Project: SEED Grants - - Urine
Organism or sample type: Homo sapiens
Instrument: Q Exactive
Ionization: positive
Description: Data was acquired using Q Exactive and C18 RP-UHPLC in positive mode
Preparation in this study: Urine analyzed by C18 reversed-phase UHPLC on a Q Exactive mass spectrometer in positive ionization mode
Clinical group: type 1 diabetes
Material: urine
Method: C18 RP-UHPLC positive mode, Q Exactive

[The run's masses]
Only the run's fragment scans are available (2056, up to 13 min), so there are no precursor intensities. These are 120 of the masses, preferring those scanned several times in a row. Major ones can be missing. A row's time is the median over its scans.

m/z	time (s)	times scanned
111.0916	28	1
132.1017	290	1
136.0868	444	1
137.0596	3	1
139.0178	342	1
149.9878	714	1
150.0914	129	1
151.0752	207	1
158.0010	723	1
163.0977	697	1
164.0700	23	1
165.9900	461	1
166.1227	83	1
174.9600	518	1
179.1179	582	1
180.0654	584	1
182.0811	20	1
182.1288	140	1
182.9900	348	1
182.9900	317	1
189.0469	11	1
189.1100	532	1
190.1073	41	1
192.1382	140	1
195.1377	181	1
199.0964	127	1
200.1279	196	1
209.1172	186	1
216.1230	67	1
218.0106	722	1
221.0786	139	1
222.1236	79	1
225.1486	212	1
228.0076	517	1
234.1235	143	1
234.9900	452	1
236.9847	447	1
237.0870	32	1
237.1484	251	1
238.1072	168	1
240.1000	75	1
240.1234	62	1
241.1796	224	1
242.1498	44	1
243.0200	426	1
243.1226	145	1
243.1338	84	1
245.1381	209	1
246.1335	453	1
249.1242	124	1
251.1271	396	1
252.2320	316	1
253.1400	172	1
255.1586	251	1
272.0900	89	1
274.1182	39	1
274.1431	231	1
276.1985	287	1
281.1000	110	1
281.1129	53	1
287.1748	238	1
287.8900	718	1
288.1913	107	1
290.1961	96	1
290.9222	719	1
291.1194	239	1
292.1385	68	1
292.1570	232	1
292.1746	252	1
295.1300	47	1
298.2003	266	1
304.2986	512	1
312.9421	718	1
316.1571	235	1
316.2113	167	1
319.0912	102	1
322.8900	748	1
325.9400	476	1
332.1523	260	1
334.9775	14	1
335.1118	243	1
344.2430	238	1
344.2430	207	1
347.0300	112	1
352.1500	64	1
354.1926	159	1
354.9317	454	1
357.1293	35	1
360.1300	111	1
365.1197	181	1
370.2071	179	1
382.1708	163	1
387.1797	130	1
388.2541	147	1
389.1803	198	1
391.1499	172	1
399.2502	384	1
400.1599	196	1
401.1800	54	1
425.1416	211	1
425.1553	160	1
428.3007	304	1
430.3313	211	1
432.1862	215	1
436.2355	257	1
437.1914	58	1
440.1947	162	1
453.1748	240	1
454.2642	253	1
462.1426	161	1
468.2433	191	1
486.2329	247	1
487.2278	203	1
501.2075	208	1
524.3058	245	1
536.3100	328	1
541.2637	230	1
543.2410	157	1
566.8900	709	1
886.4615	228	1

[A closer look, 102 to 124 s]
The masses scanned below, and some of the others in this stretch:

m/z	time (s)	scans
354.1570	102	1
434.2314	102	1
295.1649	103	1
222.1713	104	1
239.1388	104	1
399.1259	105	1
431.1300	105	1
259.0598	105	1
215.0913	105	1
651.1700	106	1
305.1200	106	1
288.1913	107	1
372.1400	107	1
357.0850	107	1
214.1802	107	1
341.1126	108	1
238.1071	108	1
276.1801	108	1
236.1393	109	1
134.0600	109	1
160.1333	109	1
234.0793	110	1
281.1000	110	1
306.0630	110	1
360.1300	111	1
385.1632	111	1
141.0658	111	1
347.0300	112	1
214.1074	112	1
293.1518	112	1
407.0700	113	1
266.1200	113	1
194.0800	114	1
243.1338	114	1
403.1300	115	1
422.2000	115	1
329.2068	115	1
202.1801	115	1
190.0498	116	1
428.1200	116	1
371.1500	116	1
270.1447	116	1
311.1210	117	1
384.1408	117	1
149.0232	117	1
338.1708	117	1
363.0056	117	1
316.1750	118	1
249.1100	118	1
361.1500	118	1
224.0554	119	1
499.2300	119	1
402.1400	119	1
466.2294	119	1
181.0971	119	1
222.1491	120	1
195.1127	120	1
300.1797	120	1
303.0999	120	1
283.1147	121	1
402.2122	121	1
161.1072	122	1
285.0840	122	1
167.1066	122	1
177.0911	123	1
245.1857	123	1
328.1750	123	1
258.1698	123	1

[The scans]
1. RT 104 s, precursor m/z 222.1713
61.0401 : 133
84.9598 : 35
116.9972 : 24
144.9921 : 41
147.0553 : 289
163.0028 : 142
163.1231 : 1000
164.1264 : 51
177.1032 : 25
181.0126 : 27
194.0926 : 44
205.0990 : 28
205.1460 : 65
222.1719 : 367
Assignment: Ion formula probably C11H20N5+. The call may need more than this one scan.
Peak assignments:
  222.1719 = precursor
  163.1231 = C10H15N2+ loss of CH5N3

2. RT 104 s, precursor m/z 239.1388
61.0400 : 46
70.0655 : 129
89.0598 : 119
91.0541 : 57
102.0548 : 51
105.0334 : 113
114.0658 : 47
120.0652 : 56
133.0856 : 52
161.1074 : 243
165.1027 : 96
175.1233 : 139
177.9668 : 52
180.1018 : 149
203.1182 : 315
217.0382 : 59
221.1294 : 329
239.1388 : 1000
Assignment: Likely formula C12H18N2O3 ([M+H]+, ion C12H19N2O3+).
Peak assignments:
  239.1388 = precursor
  221.1294 = C12H17N2O2+ loss of H2O
  203.1182 = C12H15N2O+ loss of 2 H2O
  180.1018 = C10H14NO2+ loss of C2H5NO
  175.1233 = C11H15N2+ loss of CH2O2 + H2O
  165.1027 = C9H13N2O+ loss of C3H6O2
  161.1074 = C10H13N2+ loss of C2H6O3
  120.0652 = C4H10NO3+
  105.0334 = C7H5O+
  102.0548 = C4H8NO2+
  91.0541 = C7H7+
  70.0655 = C4H8N+

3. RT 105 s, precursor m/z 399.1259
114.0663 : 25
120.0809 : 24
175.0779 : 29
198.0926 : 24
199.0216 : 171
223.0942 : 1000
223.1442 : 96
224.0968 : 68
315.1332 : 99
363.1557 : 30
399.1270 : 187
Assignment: Ion formula probably C16H24NaO10+. A better scan would help confirm this.
Peak assignments:
  399.1270 = precursor
  223.0942 = C10H16NaO4+
  199.0216 = C6H8NaO6+

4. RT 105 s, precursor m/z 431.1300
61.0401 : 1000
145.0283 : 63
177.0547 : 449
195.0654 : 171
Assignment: Ranked ion formulas (unconfirmed): C17H23N2O11+ 0.50; C18H27N2O6S2+ 0.11. The first would be C17H22N2O11 as [M+H]+. Assuming C17H23N2O11+: fragments: 195.0654 C10H11O4+, 177.0547 C10H9O3+, 145.0283 C9H5O2+. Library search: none.

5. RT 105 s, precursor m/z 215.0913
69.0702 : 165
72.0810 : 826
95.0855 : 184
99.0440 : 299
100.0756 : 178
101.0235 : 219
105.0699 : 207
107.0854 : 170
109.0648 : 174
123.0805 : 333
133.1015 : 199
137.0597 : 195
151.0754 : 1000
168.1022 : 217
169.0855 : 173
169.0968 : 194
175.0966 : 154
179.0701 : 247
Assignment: Neutral losses: 2 H2O to 179.0701, CH2O2 to 169.0855, CH2O2 + H2O to 151.0754. Fragments with one fitting formula: 169.0968 C8H13N2O2+, 123.0805 C8H11O+, 109.0648 C7H9O+, 107.0854 C8H11+, 105.0699 C8H9+, 101.0235 C4H5O3+, 99.0440 C5H7O2+, 95.0855 C7H11+, 72.0810 C4H10N+, 69.0702 C5H9+. No confident formula. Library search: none.

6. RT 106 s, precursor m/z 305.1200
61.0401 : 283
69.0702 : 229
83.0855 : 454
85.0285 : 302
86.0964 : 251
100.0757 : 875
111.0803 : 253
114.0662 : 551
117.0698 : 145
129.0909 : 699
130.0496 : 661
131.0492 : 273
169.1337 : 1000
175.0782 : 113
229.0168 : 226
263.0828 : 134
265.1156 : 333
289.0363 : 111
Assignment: Fragments with one fitting formula: 130.0496 C5H8NO3+, 129.0909 C7H13O2+, 117.0698 C9H9+, 114.0662 C4H8N3O+, 111.0803 C7H11O+, 100.0757 C5H10NO+, 86.0964 C5H12N+, 85.0285 C4H5O2+, 83.0855 C6H11+, 69.0702 C5H9+. No confident formula. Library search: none.

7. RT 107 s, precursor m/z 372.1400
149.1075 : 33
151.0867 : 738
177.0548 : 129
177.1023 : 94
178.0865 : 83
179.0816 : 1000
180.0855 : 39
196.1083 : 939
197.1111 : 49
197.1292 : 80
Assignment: Ion formula probably C15H22N3O8+.
Peak assignments:
  197.1292 = C10H17N2O2+
  196.1083 = C9H14N3O2+
  179.0816 = C9H11N2O2+
  178.0865 = C10H12NO2+
  177.1023 = C10H13N2O+
  177.0548 = C10H9O3+
  151.0867 = C8H11N2O+

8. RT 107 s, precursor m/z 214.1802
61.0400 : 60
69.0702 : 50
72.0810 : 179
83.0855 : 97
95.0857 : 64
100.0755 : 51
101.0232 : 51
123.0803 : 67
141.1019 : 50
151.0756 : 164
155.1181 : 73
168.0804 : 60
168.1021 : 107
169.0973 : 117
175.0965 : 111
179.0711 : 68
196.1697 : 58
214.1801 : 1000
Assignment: Ion formula probably C12H24NO2+.

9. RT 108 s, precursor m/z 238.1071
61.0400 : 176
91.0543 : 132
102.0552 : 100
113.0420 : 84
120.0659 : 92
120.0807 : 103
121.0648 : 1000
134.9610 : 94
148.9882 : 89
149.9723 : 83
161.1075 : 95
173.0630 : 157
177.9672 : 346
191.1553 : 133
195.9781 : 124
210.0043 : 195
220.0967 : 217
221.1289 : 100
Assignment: Likely formula C12H15NO4 ([M+H]+, ion C12H16NO4+).
Peak assignments:
  220.0967 = C12H14NO3+ loss of H2O
  121.0648 = C8H9O+
  120.0807 = C8H10N+
  120.0659 = C4H10NO3+
  102.0552 = C4H8NO2+
  91.0543 = C7H7+
Candidates for C12H15NO4 [M+H]+, with the chance of each:
  phenylacetylthreonine, CC(O)C(NC(=O)Cc1ccccc1)C(=O)O: 0.19
  other: 0.81

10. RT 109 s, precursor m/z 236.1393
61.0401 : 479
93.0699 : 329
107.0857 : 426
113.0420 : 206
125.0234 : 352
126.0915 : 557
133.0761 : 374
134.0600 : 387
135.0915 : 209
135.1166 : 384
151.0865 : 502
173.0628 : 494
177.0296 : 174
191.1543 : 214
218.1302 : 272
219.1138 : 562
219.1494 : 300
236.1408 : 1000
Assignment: Ion formula probably C12H18N3O2+.
Peak assignments:
  236.1408 = precursor
  151.0865 = C8H11N2O+ loss of C4H7NO
  135.1166 = C10H15+
  135.0915 = C8H11N2+
  134.0600 = C8H8NO+
  133.0761 = C8H9N2+
  126.0915 = C7H12NO+
  107.0857 = C8H11+
  93.0699 = C7H9+

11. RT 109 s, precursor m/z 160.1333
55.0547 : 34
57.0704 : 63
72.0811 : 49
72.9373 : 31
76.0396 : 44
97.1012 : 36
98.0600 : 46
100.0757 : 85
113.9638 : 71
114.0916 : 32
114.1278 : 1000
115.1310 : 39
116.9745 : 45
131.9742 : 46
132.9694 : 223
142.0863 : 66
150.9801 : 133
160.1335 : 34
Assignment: Ion formula C8H18NO2+; adduct and structure open. Likely class: Carboxylic acids and derivatives.
Peak assignments:
  160.1335 = precursor
  114.1278 = C7H16N+ loss of CH2O2
  100.0757 = C5H10NO+ loss of C3H8O
  98.0600 = C5H8NO+
  76.0396 = C2H6NO2+ loss of C6H12
  72.0811 = C4H10N+ loss of C4H8O2
  57.0704 = C4H9+

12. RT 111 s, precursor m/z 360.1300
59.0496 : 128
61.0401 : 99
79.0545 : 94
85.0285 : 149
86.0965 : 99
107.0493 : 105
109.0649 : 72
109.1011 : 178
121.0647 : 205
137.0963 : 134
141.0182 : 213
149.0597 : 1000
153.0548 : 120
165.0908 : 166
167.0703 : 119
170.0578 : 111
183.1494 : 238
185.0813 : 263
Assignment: Likely formula C15H18O9 ([M+NH4]+, ion C15H22NO9+). Likely class: Organooxygen compounds.
Peak assignments:
  185.0813 = C9H13O4+
  170.0578 = C8H10O4+•
  167.0703 = C9H11O3+
  165.0908 = C10H13O2+
  153.0548 = C8H9O3+
  149.0597 = C9H9O2+
  141.0182 = C6H5O4+
  137.0963 = C9H13O+
  121.0647 = C8H9O+
  109.1011 = C8H13+
  109.0649 = C7H9O+
  107.0493 = C7H7O+
  85.0285 = C4H5O2+
  79.0545 = C6H7+
  59.0496 = C3H7O+
Candidates for C15H18O9 [M+NH4]+, with the chance of each:
  O=C(CCc1cccc(O)c1)OC1OC(C(=O)O)C(O)C(O)C1O: 0.10
  other: 0.90

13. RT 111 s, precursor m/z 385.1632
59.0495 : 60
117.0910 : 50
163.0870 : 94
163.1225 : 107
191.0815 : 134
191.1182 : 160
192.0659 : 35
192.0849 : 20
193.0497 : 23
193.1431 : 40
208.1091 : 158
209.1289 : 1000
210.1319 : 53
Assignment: Fragments with one fitting formula: 163.1225 C10H15N2+, 59.0495 C3H7O+. No confident formula. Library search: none.

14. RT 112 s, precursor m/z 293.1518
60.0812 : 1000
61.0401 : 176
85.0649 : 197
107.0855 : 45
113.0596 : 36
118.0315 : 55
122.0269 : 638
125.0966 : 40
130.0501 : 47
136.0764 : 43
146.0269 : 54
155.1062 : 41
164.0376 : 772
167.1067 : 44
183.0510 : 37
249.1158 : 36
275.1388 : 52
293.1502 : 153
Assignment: Ranked ion formulas (unconfirmed): C12H25N2O4S+ 0.67. The first would be C12H24N2O4S as [M+H]+. Assuming C12H25N2O4S+: assigned ions: 167.1067 C10H15O2+, 164.0376 C5H10NO3S+, 155.1062 C9H15O2+, 146.0269 C5H8NO2S+, 136.0764 C8H10NO+, 130.0501 C5H8NO3+, 122.0269 C3H8NO2S+, 118.0315 C4H8NOS+, 107.0855 C8H11+, 85.0649 C5H9O+, 60.0812 C3H10N+. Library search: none.

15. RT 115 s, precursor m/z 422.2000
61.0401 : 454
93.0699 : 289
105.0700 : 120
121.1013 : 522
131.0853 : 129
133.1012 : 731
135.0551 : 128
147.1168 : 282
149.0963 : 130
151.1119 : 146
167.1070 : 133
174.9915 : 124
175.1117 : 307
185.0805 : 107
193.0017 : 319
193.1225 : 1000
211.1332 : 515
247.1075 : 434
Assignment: Likely formula C18H28O10 ([M+NH4]+, ion C18H32NO10+).
Peak assignments:
  211.1332 = C12H19O3+
  193.1225 = C12H17O2+
  185.0805 = C9H13O4+
  175.1117 = C12H15O+
  167.1070 = C10H15O2+
  151.1119 = C10H15O+
  149.0963 = C10H13O+
  147.1168 = C11H15+
  133.1012 = C10H13+
  131.0853 = C10H11+
  121.1013 = C9H13+
  105.0700 = C8H9+
  93.0699 = C7H9+

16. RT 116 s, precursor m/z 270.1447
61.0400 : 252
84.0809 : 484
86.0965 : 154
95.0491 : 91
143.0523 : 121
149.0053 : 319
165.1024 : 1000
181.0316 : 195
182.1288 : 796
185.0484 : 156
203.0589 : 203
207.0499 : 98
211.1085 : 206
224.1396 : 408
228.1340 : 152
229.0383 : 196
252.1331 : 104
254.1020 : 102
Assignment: Ion formula probably C12H20N3O4+.
Peak assignments:
  228.1340 = C10H18N3O3+ loss of C2H2O
  224.1396 = C11H18N3O2+ loss of CH2O2
  211.1085 = C10H15N2O3+ loss of C2H5NO
  182.1288 = C9H16N3O+ loss of C3H4O3
  165.1024 = C9H13N2O+
  95.0491 = C6H7O+
  86.0965 = C5H12N+
  84.0809 = C5H10N+

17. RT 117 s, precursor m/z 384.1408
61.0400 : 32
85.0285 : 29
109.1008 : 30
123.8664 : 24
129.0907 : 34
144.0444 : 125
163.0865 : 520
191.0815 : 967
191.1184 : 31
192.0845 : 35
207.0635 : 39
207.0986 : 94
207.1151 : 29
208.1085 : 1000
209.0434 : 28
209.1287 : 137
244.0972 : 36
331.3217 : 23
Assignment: Neutral losses: C6H8O6 to 208.1085. Ranked ion formulas (unconfirmed): C17H26N3O3S2+ 0.30. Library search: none.

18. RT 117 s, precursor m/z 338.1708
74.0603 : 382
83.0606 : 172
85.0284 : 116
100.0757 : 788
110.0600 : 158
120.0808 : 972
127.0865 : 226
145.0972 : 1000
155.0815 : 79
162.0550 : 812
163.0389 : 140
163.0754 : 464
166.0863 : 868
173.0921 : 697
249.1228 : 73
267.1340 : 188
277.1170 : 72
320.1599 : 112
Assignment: Tentatively Ala-Thr-Phe, CC(N)C(=O)NC(C(=O)NC(Cc1ccccc1)C(=O)O)C(C)O or a related isomer (C16H23N3O5, [M+H]+).
Peak assignments:
  320.1599 = C16H22N3O4+ loss of H2O
  267.1340 = C13H19N2O4+ loss of C3H5NO
  249.1228 = C13H17N2O3+ loss of C3H7NO2
  173.0921 = C7H13N2O3+
  166.0863 = C9H12NO2+
  163.0754 = C10H11O2+
  163.0389 = C9H7O3+
  162.0550 = C9H8NO2+
  155.0815 = C7H11N2O2+
  145.0972 = C6H13N2O2+
  127.0865 = C6H11N2O+
  120.0808 = C8H10N+
  110.0600 = C6H8NO+
  100.0757 = C5H10NO+
  85.0284 = C4H5O2+
  83.0606 = C4H7N2+
  74.0603 = C3H8NO+

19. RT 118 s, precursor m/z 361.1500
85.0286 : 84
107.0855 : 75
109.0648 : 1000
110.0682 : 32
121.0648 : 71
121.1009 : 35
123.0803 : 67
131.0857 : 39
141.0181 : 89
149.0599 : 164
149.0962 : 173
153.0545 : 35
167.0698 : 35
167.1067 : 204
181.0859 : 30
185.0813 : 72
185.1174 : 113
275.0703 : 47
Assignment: Likely formula C16H24O9 ([M+H]+, ion C16H25O9+).
Peak assignments:
  185.1174 = C10H17O3+
  185.0813 = C9H13O4+
  167.1067 = C10H15O2+
  149.0962 = C10H13O+
  149.0599 = C9H9O2+
  141.0181 = C6H5O4+
  123.0803 = C8H11O+
  121.0648 = C8H9O+
  109.0648 = C7H9O+
  107.0855 = C8H11+
  85.0286 = C4H5O2+

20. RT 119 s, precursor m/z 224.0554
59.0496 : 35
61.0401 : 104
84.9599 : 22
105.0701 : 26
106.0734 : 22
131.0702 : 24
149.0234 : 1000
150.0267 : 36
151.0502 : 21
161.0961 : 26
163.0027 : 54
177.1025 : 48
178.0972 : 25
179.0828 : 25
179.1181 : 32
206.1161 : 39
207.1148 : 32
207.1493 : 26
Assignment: Ion formula C10H10NO5+; adduct and structure open.
Peak assignments:
  149.0234 = C8H5O3+ loss of C2H5NO2

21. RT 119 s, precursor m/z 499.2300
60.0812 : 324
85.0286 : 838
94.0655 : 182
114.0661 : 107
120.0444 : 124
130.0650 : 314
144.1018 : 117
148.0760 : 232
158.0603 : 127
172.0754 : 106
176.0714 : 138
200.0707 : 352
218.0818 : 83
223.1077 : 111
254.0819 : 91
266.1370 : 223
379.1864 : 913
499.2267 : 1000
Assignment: Likely formula C23H34N2O10 ([M+H]+, ion C23H35N2O10+).
Peak assignments:
  499.2267 = precursor
  379.1864 = C19H27N2O6+
  254.0819 = C15H12NO3+
  223.1077 = C11H15N2O3+
  218.0818 = C12H12NO3+
  200.0707 = C12H10NO2+
  176.0714 = C10H10NO2+
  172.0754 = C11H10NO+
  158.0603 = C10H8NO+
  148.0760 = C9H10NO+
  144.1018 = C7H14NO2+
  130.0650 = C9H8N+
  120.0444 = C7H6NO+
  94.0655 = C6H8N+
  85.0286 = C4H5O2+
  60.0812 = C3H10N+
Candidates for C23H34N2O10 [M+H]+, with the chance of each:
  C[N+](C)(C)CC(CC(=O)[O-])OC(=O)CCC(=O)c1ccccc1NC1OC(CO)C(O)C(O)C1O (in silico): 0.15
  other: 0.85

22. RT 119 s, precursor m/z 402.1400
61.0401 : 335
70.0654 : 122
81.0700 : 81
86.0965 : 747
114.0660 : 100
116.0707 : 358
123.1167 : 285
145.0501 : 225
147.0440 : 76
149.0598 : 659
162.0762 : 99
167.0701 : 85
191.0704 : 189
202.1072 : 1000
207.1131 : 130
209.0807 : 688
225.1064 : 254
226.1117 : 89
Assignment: Ion formula C17H24NO10+; adduct and structure open.
Peak assignments:
  209.0807 = C11H13O4+
  202.1072 = C9H16NO4+
  191.0704 = C11H11O3+
  167.0701 = C9H11O3+
  162.0762 = C6H12NO4+
  149.0598 = C9H9O2+
  147.0440 = C9H7O2+
  145.0501 = C6H9O4+
  123.1167 = C9H15+
  81.0700 = C6H9+

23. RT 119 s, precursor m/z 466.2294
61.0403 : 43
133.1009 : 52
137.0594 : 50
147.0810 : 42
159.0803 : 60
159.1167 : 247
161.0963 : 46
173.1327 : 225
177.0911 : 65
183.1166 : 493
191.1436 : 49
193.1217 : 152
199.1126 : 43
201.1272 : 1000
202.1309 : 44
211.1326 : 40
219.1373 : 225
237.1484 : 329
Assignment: Fragments with one fitting formula: 173.1327 C13H17+, 159.1167 C12H15+, 133.1009 C10H13+. No confident formula. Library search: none.

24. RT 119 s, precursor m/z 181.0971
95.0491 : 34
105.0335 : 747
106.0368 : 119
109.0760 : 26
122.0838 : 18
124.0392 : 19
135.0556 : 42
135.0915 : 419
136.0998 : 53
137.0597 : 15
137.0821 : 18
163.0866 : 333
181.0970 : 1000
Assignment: Ion formula C9H13N2O2+; adduct and structure open.
Peak assignments:
  181.0970 = precursor
  163.0866 = C9H11N2O+ loss of H2O
  135.0915 = C8H11N2+ loss of CH2O2
  135.0556 = C7H7N2O+ loss of C2H6O
  105.0335 = C7H5O+ loss of C2H8N2O
  95.0491 = C6H7O+ loss of C3H6N2O

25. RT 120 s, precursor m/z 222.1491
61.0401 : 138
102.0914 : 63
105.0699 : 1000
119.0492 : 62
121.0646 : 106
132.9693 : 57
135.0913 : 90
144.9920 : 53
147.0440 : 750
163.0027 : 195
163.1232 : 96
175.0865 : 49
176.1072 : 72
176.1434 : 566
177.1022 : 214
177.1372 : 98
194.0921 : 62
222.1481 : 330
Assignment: Ion formula C13H20NO2+; adduct and structure open.
Peak assignments:
  222.1481 = precursor
  176.1434 = C12H18N+ loss of CH2O2
  176.1072 = C11H14NO+ loss of C2H6O
  121.0646 = C8H9O+
  119.0492 = C8H7O+
  105.0699 = C8H9+
  102.0914 = C5H12NO+

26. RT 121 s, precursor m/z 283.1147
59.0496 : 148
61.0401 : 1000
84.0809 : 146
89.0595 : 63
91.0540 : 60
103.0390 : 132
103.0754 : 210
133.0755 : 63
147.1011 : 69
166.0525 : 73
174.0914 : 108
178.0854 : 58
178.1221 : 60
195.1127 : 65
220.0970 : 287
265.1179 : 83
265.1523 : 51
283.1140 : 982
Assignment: Fragments with one fitting formula: 133.0755 C8H9N2+, 103.0754 C5H11O2+, 103.0390 C4H7O3+, 91.0540 C7H7+, 89.0595 C4H9O2+, 84.0809 C5H10N+, 59.0496 C3H7O+. Ranked ion formulas (unconfirmed): C10H15N6O4+ 0.25. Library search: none.

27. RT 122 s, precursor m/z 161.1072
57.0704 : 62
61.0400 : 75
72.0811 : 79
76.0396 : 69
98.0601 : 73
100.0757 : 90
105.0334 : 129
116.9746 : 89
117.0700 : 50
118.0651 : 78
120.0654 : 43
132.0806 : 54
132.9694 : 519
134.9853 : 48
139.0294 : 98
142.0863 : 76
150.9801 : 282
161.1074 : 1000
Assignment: Ion formula probably C10H13N2+.

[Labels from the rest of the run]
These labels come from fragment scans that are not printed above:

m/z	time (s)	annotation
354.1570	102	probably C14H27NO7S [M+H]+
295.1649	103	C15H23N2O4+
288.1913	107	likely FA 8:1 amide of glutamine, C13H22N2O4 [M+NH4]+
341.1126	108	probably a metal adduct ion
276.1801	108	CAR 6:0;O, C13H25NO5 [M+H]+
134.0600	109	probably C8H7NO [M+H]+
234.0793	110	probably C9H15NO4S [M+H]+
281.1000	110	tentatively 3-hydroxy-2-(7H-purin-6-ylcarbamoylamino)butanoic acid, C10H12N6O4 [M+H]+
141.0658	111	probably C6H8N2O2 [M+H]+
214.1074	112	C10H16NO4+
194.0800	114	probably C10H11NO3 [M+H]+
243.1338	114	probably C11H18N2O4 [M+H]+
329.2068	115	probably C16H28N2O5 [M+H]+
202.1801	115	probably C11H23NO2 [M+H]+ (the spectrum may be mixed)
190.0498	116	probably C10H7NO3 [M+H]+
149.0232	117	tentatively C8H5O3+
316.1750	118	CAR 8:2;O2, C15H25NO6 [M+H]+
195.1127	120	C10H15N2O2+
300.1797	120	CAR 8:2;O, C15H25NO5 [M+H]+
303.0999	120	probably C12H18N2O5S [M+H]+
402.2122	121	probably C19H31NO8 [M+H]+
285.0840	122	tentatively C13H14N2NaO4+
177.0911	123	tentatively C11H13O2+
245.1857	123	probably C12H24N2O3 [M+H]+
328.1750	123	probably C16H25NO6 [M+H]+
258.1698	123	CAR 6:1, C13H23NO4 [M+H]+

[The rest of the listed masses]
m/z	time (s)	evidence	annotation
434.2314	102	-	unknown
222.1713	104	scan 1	tentatively C11H20N5+
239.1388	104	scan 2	probably C12H18N2O3 [M+H]+
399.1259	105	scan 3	tentatively C16H24NaO10+
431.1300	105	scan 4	unknown
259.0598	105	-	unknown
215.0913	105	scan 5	unknown
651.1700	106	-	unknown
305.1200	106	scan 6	unknown
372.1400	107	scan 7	tentatively C15H22N3O8+
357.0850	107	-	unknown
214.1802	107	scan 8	tentatively C12H24NO2+
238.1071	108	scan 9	probably C12H15NO4 [M+H]+
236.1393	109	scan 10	tentatively C12H18N3O2+
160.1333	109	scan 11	C8H18NO2+
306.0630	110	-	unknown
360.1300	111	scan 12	probably C15H18O9 [M+NH4]+
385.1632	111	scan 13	unknown
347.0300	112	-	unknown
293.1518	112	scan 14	unknown
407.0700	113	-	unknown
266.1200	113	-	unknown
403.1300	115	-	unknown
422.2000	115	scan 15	probably C18H28O10 [M+NH4]+
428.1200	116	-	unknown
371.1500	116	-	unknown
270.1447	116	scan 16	tentatively C12H20N3O4+
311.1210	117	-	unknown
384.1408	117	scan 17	unknown
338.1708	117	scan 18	tentatively Ala-Thr-Phe or an isomer, C16H23N3O5 [M+H]+
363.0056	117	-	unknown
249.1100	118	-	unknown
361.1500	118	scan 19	probably C16H24O9 [M+H]+
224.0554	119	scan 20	C10H10NO5+
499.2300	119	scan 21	probably C23H34N2O10 [M+H]+
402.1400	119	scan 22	C17H24NO10+
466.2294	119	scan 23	unknown
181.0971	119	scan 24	C9H13N2O2+
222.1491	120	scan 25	C13H20NO2+
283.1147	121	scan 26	unknown
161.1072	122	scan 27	tentatively C10H13N2+
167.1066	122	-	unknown